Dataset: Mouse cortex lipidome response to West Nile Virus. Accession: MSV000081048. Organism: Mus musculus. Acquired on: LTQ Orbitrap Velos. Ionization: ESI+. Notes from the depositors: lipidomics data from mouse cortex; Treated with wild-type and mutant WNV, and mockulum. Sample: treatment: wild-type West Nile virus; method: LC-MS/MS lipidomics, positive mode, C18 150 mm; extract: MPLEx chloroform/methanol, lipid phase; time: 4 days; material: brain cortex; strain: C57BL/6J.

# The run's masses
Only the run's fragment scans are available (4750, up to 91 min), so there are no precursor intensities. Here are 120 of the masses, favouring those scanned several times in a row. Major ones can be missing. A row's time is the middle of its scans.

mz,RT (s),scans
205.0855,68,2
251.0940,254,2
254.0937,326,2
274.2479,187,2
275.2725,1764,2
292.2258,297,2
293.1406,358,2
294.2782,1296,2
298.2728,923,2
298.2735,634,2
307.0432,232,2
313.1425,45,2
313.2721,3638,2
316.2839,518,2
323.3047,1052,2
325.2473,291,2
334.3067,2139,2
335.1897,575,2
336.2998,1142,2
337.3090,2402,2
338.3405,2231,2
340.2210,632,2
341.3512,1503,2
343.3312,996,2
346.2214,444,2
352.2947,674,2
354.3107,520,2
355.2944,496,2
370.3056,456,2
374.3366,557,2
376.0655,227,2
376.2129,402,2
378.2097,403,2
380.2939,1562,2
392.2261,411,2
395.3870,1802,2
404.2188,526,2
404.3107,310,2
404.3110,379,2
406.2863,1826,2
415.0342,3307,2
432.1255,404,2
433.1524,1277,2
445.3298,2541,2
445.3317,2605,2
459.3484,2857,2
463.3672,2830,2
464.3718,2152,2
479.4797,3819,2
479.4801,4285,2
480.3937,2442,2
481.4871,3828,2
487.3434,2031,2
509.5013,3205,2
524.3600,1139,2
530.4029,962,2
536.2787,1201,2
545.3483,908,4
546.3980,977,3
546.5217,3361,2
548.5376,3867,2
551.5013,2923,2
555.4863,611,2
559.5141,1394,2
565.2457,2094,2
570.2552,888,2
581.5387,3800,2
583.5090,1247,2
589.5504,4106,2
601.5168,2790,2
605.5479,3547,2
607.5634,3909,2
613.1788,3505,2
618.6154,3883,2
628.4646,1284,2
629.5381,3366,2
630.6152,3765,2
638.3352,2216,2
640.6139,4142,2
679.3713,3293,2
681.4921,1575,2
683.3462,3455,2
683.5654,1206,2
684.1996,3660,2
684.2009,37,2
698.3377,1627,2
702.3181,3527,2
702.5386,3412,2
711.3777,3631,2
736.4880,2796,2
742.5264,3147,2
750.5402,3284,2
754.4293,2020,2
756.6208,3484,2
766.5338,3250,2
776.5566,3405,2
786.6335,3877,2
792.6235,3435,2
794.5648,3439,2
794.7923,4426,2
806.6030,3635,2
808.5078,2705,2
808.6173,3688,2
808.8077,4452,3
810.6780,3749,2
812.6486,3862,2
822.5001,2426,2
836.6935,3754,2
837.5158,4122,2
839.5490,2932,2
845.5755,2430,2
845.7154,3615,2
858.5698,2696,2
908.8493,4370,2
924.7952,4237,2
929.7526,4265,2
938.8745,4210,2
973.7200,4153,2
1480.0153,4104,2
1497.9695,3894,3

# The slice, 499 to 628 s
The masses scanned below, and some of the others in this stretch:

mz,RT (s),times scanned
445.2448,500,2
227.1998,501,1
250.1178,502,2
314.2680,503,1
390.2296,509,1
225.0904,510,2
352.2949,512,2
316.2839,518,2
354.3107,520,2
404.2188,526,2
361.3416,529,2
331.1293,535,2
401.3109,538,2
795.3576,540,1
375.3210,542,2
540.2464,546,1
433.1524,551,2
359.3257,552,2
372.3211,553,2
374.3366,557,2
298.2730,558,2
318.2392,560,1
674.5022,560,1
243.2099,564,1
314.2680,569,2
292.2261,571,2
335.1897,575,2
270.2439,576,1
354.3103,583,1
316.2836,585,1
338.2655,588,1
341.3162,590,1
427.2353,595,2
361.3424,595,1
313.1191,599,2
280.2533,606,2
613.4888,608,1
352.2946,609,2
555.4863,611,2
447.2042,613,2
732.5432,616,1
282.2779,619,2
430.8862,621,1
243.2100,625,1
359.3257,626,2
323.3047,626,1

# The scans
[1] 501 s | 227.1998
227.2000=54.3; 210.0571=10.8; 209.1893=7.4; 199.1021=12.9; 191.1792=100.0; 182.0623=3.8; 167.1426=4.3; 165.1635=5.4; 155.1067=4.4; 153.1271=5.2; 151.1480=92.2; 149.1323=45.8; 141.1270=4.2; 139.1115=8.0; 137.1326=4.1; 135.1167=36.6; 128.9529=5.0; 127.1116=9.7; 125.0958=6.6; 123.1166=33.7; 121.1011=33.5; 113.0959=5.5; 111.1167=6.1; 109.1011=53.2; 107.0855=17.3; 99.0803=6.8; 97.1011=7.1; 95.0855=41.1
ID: Fragment formulas: 191.1792 C14H23+, 151.1480 C11H19+, 149.1323 C11H17+, 123.1166 C9H15+, 109.1011 C8H13+, 95.0855 C7H11+. Ion formula C14H27O2+; adduct and structure open. Confidence 1.00.

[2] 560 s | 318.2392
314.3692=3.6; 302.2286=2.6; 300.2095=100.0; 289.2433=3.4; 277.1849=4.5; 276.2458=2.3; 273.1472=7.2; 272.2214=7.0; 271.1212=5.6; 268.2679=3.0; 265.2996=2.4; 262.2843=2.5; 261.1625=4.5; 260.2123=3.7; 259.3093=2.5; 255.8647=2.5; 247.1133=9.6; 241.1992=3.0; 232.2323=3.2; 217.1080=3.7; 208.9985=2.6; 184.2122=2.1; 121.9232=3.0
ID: Ion formula C18H33NNaO2+; adduct and structure open. This ion alone may not settle the call.

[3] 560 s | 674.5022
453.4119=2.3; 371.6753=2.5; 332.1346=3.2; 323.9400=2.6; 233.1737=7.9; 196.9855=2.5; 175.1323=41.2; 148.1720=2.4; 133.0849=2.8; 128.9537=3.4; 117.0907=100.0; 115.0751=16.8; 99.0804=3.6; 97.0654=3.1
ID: Assigned product ions: 175.1323 C9H19O3+, 117.0907 C6H13O2+. [M+NH4]+ of C33H68O12; best candidate, uncertain: PPG (11), CC(O)COC(C)COC(C)COC(C)COC(C)COC(C)COC(C)COC(C)COC(C)COC(C)COC(C)CO. Confidence 0.70. Likely class: Organooxygen compounds.
Structure candidates for C33H68O12 [M+NH4]+, most likely first:
  70% PPG (11), CC(O)COC(C)COC(C)COC(C)COC(C)COC(C)COC(C)COC(C)COC(C)COC(C)COC(C)CO
  30% none of these

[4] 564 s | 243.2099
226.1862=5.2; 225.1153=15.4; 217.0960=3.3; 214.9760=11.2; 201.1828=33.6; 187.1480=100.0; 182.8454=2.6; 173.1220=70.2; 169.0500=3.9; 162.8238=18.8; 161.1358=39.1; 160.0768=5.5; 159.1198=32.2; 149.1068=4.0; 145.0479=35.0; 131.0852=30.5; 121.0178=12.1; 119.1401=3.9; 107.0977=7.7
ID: Losses from the precursor: C4H8 to 187.1480. Fragment formulas: 187.1480 C14H19+, 131.0852 C10H11+. Best ion formula, uncertain: C18H27+. Some main peaks are unassigned, so the spectrum may be mixed.

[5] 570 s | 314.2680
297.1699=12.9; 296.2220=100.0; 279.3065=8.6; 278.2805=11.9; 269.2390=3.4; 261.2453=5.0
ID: Best ion formula, uncertain: C18H36NO3+. Some main peaks are unassigned, so the spectrum may be mixed.

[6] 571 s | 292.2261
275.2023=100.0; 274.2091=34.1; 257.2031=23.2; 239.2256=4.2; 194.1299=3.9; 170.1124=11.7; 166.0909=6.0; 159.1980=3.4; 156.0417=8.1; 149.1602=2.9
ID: Best ion formula, uncertain: C18H30NO2+.

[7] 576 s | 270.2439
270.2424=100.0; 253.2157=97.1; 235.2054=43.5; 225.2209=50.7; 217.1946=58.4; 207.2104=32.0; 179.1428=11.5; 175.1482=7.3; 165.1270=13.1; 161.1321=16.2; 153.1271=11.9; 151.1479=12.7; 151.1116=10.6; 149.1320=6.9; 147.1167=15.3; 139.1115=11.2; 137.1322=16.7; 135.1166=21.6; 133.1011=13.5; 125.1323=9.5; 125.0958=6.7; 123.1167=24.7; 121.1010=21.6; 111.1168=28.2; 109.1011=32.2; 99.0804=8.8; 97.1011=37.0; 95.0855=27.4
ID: Fragments with one fitting formula: 123.1167 C9H15+, 111.1168 C8H15+, 109.1011 C8H13+, 97.1011 C7H13+, 95.0855 C7H11+.

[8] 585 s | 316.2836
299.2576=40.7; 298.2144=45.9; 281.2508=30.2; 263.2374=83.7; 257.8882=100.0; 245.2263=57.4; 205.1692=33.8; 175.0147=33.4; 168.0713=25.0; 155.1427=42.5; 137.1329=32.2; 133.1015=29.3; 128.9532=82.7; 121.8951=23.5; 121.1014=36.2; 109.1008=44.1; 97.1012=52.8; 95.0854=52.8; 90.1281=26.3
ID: Losses from the precursor: NH3 to 299.2576. Ion C18H38NO3+, likely [M+NH4]+ of C18H34O3; structure open. Confidence 0.82.
Structure candidates for C18H34O3 [M+NH4]+, most likely first:
  33% FA 18:1+1O, CCCCCCCCC1OC1CCCCCCCC(=O)O
  7% 12-Oxooctadecanoic acid, CCCCCCC(=O)CCCCCCCCCCC(=O)O
  60% none of these

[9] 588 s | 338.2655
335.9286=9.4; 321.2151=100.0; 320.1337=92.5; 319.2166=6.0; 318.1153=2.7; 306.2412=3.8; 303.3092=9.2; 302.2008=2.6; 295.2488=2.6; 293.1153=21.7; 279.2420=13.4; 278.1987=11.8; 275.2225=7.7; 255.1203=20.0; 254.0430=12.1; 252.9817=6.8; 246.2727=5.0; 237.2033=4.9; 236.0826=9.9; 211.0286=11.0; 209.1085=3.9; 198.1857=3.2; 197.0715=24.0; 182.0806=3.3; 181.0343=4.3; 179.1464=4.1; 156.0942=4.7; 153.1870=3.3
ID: Ion formula C18H37NNaO3+; adduct and structure open. This ion alone may not settle the call.

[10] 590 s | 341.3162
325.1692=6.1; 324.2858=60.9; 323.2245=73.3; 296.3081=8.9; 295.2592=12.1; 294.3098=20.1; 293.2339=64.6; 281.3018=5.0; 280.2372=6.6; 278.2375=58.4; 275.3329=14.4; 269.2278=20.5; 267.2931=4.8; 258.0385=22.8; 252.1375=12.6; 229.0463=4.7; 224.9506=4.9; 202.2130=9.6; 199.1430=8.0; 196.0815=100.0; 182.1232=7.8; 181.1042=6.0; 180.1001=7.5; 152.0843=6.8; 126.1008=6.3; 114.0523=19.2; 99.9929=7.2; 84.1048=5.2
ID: Best ion formula, uncertain: C20H41N2O2+. This scan alone may not settle the call.

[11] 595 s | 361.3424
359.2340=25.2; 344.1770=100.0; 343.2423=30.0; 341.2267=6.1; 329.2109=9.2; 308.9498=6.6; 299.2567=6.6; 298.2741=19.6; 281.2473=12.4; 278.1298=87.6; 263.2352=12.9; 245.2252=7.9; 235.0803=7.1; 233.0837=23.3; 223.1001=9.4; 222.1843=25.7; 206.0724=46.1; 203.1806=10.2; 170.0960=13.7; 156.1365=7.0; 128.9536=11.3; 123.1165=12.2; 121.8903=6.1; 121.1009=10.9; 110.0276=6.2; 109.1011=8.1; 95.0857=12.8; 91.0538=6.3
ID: Fragments with one fitting formula: 123.1165 C9H15+, 121.1009 C9H13+, 109.1011 C8H13+, 95.0857 C7H11+, 91.0538 C7H7+.

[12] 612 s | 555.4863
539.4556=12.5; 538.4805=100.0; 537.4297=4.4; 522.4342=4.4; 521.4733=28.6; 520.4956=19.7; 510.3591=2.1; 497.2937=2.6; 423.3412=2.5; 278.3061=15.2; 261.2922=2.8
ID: Best ion formula, uncertain: C36H63N2O2+. This scan alone may not settle the call.

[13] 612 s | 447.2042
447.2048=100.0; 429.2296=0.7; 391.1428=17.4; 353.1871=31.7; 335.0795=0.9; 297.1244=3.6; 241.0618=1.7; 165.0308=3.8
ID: Losses from the precursor: C4H8 to 391.1428. Candidate ion formulas, none certain: C21H37O6P2+, score 0.37.

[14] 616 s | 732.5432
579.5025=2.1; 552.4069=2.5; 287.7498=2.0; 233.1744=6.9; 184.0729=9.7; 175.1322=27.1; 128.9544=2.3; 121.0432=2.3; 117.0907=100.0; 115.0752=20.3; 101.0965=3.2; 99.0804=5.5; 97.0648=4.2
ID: Peaks explained: 175.1322 C9H19O3+, 117.0907 C6H13O2+, 115.0752 C6H11O2+. Likely PPG (12), CC(O)COC(C)COC(C)COC(C)COC(C)COC(C)COC(C)COC(C)COC(C)COC(C)COC(C)COC(C)CO (C36H74O13, [M+NH4]+). Confidence 0.87.
Structure candidates for C36H74O13 [M+NH4]+, most likely first:
  87% PPG (12), CC(O)COC(C)COC(C)COC(C)COC(C)COC(C)COC(C)COC(C)COC(C)COC(C)COC(C)COC(C)CO
  13% none of these

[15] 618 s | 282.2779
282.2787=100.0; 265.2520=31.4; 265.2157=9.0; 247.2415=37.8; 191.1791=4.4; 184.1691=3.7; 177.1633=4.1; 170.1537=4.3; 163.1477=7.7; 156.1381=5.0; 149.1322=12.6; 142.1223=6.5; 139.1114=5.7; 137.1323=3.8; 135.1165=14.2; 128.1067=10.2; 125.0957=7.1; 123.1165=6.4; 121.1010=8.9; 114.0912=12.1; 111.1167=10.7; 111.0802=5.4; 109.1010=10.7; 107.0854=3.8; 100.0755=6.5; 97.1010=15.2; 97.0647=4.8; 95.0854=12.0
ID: Losses from the precursor: NH3 to 265.2520, H2O + NH3 to 247.2415. Fragments: 265.2520 C18H33O+, 247.2415 C18H31+, 149.1322 C11H17+, 135.1165 C10H15+, 114.0912 C6H12NO+, 97.1010 C7H13+. Tentatively the lipid FA 18:1 amide (C18H35NO, [M+H]+). Confidence 0.53.

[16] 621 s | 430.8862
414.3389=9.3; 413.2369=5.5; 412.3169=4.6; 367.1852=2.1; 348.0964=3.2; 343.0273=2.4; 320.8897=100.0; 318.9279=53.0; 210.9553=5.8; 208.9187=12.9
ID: Reads as inorganic or metal-containing ion. This scan alone may not settle the call. Confidence 0.78.

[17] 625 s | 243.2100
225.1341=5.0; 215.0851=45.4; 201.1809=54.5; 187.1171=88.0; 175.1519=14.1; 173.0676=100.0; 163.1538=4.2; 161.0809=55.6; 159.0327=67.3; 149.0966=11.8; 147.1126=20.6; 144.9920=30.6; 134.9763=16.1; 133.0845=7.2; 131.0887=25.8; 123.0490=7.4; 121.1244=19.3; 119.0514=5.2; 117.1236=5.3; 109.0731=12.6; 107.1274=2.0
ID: Best ion formula, uncertain: C18H27+. Possibly formed in the source. Some main peaks are unassigned, so the spectrum may be mixed.

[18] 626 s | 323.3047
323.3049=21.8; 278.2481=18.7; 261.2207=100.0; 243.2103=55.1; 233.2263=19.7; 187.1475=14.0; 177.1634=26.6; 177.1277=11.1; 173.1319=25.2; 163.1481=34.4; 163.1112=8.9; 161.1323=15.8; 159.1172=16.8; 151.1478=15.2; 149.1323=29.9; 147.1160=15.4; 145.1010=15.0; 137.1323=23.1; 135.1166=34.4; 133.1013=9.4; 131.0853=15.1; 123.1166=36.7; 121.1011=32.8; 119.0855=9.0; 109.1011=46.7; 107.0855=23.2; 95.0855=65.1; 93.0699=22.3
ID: Losses from the precursor: C2H7N to 278.2481. Best ion formula, uncertain: C20H39N2O+. This ion alone may not settle the call. Confidence 0.62.

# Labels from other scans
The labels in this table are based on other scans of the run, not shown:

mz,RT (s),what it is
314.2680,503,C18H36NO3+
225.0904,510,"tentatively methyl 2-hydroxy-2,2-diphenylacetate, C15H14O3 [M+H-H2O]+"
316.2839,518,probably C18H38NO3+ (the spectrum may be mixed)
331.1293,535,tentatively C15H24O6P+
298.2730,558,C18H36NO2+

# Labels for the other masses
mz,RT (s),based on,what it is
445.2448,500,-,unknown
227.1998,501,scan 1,C14H27O2+
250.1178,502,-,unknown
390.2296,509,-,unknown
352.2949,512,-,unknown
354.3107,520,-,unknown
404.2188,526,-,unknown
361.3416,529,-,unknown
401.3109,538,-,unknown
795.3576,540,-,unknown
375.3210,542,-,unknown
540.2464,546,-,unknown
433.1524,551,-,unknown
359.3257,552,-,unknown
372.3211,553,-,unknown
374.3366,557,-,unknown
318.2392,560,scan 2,probably C18H33NNaO2+
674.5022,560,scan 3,"tentatively PPG (11), C33H68O12 [M+NH4]+, usually a lab contaminant"
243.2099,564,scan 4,tentatively C18H27+ (the spectrum may be mixed)
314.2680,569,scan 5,tentatively C18H36NO3+ (the spectrum may be mixed)
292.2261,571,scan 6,tentatively C18H30NO2+
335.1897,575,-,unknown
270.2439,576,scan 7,unknown
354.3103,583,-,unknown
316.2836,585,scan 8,probably C18H34O3 [M+NH4]+
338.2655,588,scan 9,probably C18H37NNaO3+
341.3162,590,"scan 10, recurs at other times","tentatively C20H41N2O2+ (perhaps background, or a peak's tail)"
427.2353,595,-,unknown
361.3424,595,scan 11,unknown
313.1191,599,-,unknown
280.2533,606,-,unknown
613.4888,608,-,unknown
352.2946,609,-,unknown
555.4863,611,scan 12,tentatively C36H63N2O2+
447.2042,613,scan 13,unknown
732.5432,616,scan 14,"likely PPG (12), C36H74O13 [M+NH4]+, usually a lab contaminant"
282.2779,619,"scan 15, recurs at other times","tentatively FA 18:1 amide, C18H35NO [M+H]+, usually a lab contaminant (perhaps background, or a peak's tail)"
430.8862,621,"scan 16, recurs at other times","probably an inorganic or metal-containing ion (perhaps background, or a peak's tail)"
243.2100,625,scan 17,tentatively C18H27+ (the spectrum may be mixed)
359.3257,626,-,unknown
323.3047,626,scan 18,tentatively C20H39N2O+